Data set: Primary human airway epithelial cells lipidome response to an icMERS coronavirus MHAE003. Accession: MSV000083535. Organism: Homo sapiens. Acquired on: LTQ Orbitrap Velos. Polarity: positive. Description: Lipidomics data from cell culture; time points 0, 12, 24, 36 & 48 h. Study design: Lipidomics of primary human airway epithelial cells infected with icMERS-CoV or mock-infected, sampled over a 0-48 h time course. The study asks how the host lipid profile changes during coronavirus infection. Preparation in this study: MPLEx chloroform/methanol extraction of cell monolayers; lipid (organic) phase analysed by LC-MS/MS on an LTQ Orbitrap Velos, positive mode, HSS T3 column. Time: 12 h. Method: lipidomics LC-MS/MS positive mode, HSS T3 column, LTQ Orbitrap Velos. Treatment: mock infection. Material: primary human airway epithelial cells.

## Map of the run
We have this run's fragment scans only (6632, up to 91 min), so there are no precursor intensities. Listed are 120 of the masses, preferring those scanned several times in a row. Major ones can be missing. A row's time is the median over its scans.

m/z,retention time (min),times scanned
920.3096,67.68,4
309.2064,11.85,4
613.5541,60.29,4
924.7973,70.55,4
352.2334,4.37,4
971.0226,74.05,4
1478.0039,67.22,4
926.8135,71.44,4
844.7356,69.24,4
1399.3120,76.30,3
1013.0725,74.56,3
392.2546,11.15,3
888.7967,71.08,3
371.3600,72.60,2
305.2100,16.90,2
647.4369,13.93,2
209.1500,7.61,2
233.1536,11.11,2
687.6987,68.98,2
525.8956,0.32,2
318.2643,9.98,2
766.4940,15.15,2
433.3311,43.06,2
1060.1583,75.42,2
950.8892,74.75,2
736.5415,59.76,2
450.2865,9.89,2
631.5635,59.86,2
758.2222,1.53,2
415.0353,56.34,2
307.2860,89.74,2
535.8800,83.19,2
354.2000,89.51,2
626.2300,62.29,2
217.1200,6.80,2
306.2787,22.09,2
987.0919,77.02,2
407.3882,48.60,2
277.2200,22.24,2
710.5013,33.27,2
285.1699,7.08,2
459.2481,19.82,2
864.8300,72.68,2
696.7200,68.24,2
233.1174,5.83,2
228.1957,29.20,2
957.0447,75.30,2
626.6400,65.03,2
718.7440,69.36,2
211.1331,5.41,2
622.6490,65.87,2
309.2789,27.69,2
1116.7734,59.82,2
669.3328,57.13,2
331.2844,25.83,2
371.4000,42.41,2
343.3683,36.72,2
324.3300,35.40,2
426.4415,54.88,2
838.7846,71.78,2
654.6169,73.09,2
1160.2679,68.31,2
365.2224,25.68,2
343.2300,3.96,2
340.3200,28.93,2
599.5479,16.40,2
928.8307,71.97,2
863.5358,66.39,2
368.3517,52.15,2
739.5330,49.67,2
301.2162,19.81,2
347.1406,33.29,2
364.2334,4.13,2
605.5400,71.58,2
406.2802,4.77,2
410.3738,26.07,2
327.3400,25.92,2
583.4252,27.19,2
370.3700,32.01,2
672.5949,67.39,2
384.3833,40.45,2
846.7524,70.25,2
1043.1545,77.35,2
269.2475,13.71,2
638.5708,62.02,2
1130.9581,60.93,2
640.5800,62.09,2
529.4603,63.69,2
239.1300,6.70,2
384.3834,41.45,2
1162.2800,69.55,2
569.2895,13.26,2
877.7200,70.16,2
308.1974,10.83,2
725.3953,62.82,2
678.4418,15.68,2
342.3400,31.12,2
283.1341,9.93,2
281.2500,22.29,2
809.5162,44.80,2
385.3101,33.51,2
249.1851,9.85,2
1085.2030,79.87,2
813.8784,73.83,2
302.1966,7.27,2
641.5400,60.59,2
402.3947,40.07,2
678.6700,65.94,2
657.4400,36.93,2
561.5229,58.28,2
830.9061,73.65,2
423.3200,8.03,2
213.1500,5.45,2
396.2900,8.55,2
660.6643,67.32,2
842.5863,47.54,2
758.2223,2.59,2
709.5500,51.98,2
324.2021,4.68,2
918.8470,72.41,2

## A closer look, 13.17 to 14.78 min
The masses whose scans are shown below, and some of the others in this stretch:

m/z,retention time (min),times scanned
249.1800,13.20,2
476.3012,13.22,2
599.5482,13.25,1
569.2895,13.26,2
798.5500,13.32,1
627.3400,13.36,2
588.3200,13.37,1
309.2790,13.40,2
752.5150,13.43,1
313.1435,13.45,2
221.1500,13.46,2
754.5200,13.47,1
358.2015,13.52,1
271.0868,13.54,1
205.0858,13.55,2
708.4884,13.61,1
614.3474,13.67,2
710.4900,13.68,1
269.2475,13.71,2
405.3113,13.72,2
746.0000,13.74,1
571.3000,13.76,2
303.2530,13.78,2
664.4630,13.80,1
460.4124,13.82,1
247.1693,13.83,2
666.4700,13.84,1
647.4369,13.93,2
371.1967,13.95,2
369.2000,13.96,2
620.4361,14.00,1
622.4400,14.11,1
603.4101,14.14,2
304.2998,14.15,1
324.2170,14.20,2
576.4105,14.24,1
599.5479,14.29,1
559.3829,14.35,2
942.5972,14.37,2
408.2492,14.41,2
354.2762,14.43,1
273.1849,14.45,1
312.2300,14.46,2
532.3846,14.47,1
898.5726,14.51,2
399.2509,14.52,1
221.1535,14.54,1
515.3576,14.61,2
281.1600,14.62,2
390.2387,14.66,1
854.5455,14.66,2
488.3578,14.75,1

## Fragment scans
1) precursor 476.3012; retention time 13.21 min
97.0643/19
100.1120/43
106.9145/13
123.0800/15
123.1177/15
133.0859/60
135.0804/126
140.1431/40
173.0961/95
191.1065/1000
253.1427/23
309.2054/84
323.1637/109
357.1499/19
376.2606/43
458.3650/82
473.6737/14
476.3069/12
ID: Best ion formula, uncertain: C27H42NO6+.
Chance of each structure for C27H38O6 [M+NH4]+: CCCCOCCOCC(O)COc1ccc(C(C)(C)c2ccc(OCC3CO3)cc2)cc1, p=44% | other, p=56%
Peaks: 309.2054 C18H29O4+ loss of C9H13NO2 | 191.1065 C12H15O2+ | 173.0961 C12H13O+ | 135.0804 C9H11O+

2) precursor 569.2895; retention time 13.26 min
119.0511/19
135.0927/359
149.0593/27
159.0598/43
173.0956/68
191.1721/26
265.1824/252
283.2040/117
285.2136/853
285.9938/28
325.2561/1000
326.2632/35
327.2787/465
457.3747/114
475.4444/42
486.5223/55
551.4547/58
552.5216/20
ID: Best ion formula, uncertain: C36H41O6+. This scan alone may not settle the call. Much of the strong signal is not assigned to this ion.

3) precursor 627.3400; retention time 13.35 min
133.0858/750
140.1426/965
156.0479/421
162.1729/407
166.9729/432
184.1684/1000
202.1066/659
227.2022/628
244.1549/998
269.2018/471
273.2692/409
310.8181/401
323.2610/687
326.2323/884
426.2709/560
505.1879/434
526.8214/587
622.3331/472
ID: Best ion formula, uncertain: C38H47N2O6+. Another ion of the same compound would help confirm this.
Peaks: 426.2709 C22H38N2O6+• | 326.2323 C18H32NO4+ | 323.2610 C23H33N+• | 269.2018 C18H25N2+ | 244.1549 C12H22NO4+ | 227.2022 C14H27O2+ | 202.1066 C9H16NO4+ | 184.1684 C11H22NO+ | 140.1426 C9H18N+

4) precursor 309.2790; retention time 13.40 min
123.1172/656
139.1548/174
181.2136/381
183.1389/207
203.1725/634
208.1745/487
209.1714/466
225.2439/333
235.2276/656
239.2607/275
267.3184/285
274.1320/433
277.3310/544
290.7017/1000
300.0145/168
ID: Composition C20H37O2+; not identified further. This scan alone may not settle the call. Much of the strong signal is not assigned to this ion.

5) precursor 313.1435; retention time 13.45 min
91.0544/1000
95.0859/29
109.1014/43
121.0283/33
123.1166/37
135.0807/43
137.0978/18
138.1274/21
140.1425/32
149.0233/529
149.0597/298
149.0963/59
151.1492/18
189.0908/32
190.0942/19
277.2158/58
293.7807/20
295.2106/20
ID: Likely Benzyl butyl phthalate, CCCCOC(=O)c1ccccc1C(=O)OCc1ccccc1 or a close isomer (C19H20O4, [M+H]+). Likely class: Benzene and substituted derivatives.
Peaks: 149.0963 C10H13O+ loss of C9H8O3 | 149.0597 C9H9O2+ loss of C10H12O2 | 149.0233 C8H5O3+ loss of C11H16O | 135.0807 C9H11O+ loss of C10H10O3 | 109.1014 C8H13+ | 91.0544 C7H7+

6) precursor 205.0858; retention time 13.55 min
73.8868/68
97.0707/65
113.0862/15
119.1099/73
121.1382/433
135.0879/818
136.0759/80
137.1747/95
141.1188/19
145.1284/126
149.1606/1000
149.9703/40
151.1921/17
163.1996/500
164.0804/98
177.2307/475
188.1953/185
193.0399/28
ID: Best ion formula, uncertain: C12H13O3+. This scan alone may not settle the call. Much of the strong signal is not assigned to this ion.

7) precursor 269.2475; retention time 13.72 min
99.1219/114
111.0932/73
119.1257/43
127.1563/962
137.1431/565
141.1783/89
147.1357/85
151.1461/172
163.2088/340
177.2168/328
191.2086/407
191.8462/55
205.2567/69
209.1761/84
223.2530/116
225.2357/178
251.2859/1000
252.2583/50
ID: Composition C17H33O2+; not identified further. This scan alone may not settle the call. Much of the strong signal is not assigned to this ion.

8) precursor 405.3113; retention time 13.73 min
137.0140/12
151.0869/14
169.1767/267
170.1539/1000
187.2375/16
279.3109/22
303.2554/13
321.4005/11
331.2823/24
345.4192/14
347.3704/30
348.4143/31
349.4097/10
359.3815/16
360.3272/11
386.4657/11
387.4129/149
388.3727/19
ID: Ion C24H41N2O3+, likely [M+H]+ of C24H40N2O3; structure open.
Peaks: 170.1539 C10H20NO+

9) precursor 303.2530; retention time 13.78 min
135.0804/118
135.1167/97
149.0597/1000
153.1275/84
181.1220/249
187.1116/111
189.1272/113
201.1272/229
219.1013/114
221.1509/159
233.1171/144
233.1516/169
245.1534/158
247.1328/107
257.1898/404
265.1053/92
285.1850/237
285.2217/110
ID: Best ion formula, uncertain: C17H35O4+. This scan alone may not settle the call.

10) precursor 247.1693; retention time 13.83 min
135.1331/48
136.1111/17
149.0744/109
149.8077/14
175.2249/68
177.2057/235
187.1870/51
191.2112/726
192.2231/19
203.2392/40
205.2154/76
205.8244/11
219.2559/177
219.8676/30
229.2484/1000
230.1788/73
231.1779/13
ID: Composition C16H23O2+; not identified further. This scan alone may not settle the call. Much of the strong signal is not assigned to this ion.

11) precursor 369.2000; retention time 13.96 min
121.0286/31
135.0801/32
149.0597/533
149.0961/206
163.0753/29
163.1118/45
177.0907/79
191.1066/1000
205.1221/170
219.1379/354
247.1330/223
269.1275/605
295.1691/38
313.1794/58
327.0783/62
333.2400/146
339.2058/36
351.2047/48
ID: Formula candidates: C18H29N2O6+ 0.10. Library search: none.

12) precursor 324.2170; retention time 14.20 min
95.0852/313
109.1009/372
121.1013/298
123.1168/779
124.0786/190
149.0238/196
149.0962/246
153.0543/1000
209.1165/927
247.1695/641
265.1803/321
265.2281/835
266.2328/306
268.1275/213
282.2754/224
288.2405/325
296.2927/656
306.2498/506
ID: Best ion formula, uncertain: C18H30NO4+.
Peaks: 265.1803 C16H25O3+ loss of C2H5NO | 247.1695 C16H23O2+ loss of C2H7NO2 | 209.1165 C12H17O3+ loss of C6H13NO | 153.0543 C8H9O3+ loss of C10H21NO | 149.0962 C10H13O+ loss of C8H17NO3 | 149.0238 C8H5O3+ | 123.1168 C9H15+ | 121.1013 C9H13+ | 109.1009 C8H13+ | 95.0852 C7H11+

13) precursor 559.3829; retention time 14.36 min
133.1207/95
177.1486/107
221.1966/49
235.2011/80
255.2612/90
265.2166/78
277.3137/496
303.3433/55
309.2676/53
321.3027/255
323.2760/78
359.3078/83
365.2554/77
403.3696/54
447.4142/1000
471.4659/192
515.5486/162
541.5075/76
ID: Composition C30H55O9+; not identified further. This scan alone may not settle the call. Much of the strong signal is not assigned to this ion.

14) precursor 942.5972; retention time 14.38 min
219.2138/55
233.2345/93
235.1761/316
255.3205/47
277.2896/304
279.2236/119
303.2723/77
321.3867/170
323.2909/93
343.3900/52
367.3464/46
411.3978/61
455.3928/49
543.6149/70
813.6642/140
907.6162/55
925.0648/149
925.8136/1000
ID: Composition C46H88NO18+; not identified further. This scan alone may not settle the call. Much of the strong signal is not assigned to this ion.

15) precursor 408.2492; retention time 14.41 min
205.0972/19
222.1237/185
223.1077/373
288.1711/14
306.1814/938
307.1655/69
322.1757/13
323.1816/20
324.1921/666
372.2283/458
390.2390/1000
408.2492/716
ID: Best ion formula, uncertain: C21H34N3O5+.
Peaks: 408.2492 precursor | 390.2390 C21H32N3O4+ loss of H2O | 372.2283 C21H30N3O3+ loss of 2 H2O | 324.1921 C16H26N3O4+ loss of C5H8O | 307.1655 C16H23N2O4+ loss of C5H11NO | 306.1814 C16H24N3O3+ loss of C5H10O2 | 223.1077 C11H15N2O3+ loss of C10H19NO2 | 222.1237 C11H16N3O2+ loss of C10H18O3

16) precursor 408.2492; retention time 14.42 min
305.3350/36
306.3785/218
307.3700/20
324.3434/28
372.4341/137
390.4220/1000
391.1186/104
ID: Best ion formula, uncertain: C21H34N3O5+. This scan alone may not settle the call. Much of the strong signal is not assigned to this ion.

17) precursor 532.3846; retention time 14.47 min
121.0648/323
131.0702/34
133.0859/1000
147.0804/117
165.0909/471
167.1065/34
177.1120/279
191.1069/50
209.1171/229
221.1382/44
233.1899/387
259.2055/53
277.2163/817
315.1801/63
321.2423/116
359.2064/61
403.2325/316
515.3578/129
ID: [M+NH4]+ of C28H50O8, probably CC(C)(C)CC(C)(C)c1ccc(OCCOCCOCCOCCOCCOCCOCCO)cc1. Likely class: Benzene and substituted derivatives.
Chance of each structure for C28H50O8 [M+NH4]+: CC(C)(C)CC(C)(C)c1ccc(OCCOCCOCCOCCOCCOCCOCCO)cc1, p=74% | other, p=26%
Peaks: 515.3578 C28H51O8+ loss of NH3 | 403.2325 C20H35O8+ from *c1ccc(OCCOCCOCCOCCOCCOCCOCCO)cc1 | 359.2064 C18H31O7+ loss of C10H23NO | 315.1801 C16H27O6+ | 277.2163 C18H29O2+ from *CCOCCOc1ccc(C(C)(C)CC(C)(C)C)cc1 | 259.2055 C18H27O+ | 233.1899 C16H25O+ from *CCOc1ccc(C(C)(C)CC(C)(C)C)cc1 | 209.1171 C12H17O3+ | 191.1069 C12H15O2+ | 165.0909 C10H13O2+ | 147.0804 C10H11O+ | 121.0648 C8H9O+

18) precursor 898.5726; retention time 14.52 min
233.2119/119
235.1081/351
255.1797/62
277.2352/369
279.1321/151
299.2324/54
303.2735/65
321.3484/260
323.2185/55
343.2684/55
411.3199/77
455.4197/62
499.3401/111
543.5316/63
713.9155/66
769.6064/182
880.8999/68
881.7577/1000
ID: Composition C44H84NO17+; not identified further. This scan alone may not settle the call. Much of the strong signal is not assigned to this ion.

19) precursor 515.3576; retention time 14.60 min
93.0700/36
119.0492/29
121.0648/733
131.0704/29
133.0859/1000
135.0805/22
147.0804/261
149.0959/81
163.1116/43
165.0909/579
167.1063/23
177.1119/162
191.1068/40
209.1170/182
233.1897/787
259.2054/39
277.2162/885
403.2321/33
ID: Tentatively CC(C)(C)CC(C)(C)c1ccc(OCCOCCOCCOCCOCCOCCOCCO)cc1 (C28H50O8, [M+H]+). Likely class: Benzene and substituted derivatives.
Chance of each structure for C28H50O8 [M+H]+: CC(C)(C)CC(C)(C)c1ccc(OCCOCCOCCOCCOCCOCCOCCO)cc1, p=67% | CCCCCCCCc1ccc(OCCOCCOCCOCCOCCOCCOCCO)cc1, p=3% | other, p=30%
Peaks: 277.2162 C18H29O2+ | 233.1897 C16H25O+ | 209.1170 C12H17O3+ | 165.0909 C10H13O2+ | 163.1116 C11H15O+ | 149.0959 C10H13O+ | 147.0804 C10H11O+ | 121.0648 C8H9O+

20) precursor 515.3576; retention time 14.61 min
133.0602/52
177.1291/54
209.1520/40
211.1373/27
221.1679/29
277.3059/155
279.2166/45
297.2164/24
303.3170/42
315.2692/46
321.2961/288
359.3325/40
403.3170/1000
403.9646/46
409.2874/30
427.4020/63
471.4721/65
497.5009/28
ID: Composition C28H51O8+; not identified further. This scan alone may not settle the call.

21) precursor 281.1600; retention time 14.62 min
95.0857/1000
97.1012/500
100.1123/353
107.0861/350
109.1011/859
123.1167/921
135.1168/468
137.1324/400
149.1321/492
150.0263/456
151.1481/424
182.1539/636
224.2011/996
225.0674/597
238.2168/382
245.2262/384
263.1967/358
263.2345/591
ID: Small ions: 149.1321 C11H17+, 100.1123 C6H14N+, 97.1012 C7H13+. Formula: undetermined. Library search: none.

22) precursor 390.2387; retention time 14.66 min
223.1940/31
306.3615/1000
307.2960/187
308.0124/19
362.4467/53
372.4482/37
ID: Best ion formula, uncertain: C21H32N3O4+. Another ion of the same compound would help confirm this. Much of the strong signal is not assigned to this ion.

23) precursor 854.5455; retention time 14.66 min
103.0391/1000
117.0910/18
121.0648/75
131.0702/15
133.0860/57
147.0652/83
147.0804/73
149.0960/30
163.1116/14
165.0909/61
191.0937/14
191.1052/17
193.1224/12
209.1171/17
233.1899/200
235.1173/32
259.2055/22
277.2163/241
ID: Tentatively CCCCCCCCc1ccc(OCCOCCOCCOCCOCCOCCOCCOCCOCCOCCOCCOCCOCCOCC(=O)O)cc1 or a related isomer (C42H76O16, [M+NH4]+).
Peaks: 277.2163 C18H29O2+ | 233.1899 C16H25O+ | 165.0909 C10H13O2+ | 147.0804 C10H11O+ | 147.0652 C6H11O4+ | 133.0860 C6H13O3+ | 121.0648 C8H9O+ | 103.0391 C4H7O3+

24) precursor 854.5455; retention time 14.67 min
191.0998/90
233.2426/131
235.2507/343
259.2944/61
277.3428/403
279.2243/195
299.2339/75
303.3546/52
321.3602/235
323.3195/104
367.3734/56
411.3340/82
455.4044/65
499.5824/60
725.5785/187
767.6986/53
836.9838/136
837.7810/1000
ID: Composition C42H80NO16+; not identified further. This scan alone may not settle the call. Much of the strong signal is not assigned to this ion.

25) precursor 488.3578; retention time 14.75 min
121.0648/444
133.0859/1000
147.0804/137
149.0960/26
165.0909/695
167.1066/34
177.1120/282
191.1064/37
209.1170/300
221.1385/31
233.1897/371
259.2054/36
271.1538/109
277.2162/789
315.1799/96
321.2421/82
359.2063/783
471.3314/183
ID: [M+NH4]+ of C26H46O7, probably CC(C)(C)CC(C)(C)c1ccc(OCCOCCOCCOCCOCCOCCO)cc1. Likely class: Benzene and substituted derivatives.
Chance of each structure for C26H46O7 [M+NH4]+: CC(C)(C)CC(C)(C)c1ccc(OCCOCCOCCOCCOCCOCCO)cc1, p=73% | other, p=27%
Peaks: 471.3314 C26H47O7+ loss of NH3 | 359.2063 C18H31O7+ from *c1ccc(OCCOCCOCCOCCOCCOCCO)cc1 | 315.1799 C16H27O6+ loss of C10H23NO | 271.1538 C14H23O5+ | 233.1897 C16H25O+ from *CCOc1ccc(C(C)(C)CC(C)(C)C)cc1 | 209.1170 C12H17O3+ | 165.0909 C10H13O2+ | 147.0804 C10H11O+ | 121.0648 C8H9O+

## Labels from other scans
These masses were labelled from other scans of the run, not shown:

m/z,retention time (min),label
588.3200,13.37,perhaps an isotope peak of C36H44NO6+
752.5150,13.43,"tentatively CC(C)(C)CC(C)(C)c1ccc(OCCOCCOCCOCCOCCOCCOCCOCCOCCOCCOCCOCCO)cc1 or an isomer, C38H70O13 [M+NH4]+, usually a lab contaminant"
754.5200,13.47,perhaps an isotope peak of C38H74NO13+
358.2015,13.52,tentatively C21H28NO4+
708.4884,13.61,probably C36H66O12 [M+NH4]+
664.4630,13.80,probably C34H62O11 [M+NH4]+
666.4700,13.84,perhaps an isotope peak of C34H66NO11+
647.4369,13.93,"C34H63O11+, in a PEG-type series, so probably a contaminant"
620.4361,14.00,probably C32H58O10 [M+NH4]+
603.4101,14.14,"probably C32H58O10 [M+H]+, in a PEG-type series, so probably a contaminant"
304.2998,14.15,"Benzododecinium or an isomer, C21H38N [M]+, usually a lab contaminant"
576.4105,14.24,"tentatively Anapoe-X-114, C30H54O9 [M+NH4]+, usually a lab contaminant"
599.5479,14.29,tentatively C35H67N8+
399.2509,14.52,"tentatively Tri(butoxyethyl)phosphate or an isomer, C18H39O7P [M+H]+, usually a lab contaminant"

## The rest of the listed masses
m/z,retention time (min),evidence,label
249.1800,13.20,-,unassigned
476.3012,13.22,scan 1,tentatively C27H42NO6+
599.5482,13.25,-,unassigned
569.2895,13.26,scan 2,tentatively C36H41O6+ (the spectrum may be mixed)
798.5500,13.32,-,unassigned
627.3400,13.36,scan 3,tentatively C38H47N2O6+
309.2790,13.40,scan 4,probably C20H37O2+ (the spectrum may be mixed)
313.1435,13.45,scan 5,"likely Benzyl butyl phthalate or an isomer, C19H20O4 [M+H]+, usually a lab contaminant"
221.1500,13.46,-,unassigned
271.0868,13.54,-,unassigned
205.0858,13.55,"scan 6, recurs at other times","tentatively C12H13O3+ (the spectrum may be mixed) (perhaps background, or a peak's tail)"
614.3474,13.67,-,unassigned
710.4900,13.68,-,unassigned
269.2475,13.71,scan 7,probably C17H33O2+ (the spectrum may be mixed)
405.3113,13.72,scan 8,probably C24H40N2O3 [M+H]+
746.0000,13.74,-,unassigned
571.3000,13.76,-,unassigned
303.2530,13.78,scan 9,tentatively C17H35O4+
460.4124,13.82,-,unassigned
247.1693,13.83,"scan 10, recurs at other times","probably C16H23O2+ (the spectrum may be mixed) (perhaps background, or a peak's tail)"
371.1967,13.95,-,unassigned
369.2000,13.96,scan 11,unassigned
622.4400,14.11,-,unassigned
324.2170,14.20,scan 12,tentatively C18H30NO4+
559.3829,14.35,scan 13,"probably C30H55O9+ (the spectrum may be mixed), in a PEG-type series, so probably a contaminant"
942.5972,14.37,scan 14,"probably C46H88NO18+ (the spectrum may be mixed), in a PEG-type series, so probably a contaminant"
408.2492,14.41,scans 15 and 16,tentatively C21H34N3O5+
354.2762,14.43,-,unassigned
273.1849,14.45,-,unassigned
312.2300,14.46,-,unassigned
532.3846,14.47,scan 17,"likely CC(C)(C)CC(C)(C)c1ccc(OCCOCCOCCOCCOCCOCCOCCO)cc1, C28H50O8 [M+NH4]+, usually a lab contaminant"
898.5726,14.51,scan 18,"probably C44H84NO17+ (the spectrum may be mixed), in a PEG-type series, so probably a contaminant"
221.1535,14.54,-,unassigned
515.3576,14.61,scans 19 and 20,"tentatively CC(C)(C)CC(C)(C)c1ccc(OCCOCCOCCOCCOCCOCCOCCO)cc1, C28H50O8 [M+H]+, usually a lab contaminant"
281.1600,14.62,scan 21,unassigned
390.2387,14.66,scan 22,tentatively C21H32N3O4+ (the spectrum may be mixed)
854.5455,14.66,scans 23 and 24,"tentatively CCCCCCCCc1ccc(OCCOCCOCCOCCOCCOCCOCCOCCOCCOCCOCCOCCOCCOCC(=O)O)cc1 or an isomer, C42H76O16 [M+NH4]+, usually a lab contaminant"
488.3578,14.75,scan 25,"likely CC(C)(C)CC(C)(C)c1ccc(OCCOCCOCCOCCOCCOCCO)cc1, C26H46O7 [M+NH4]+, usually a lab contaminant"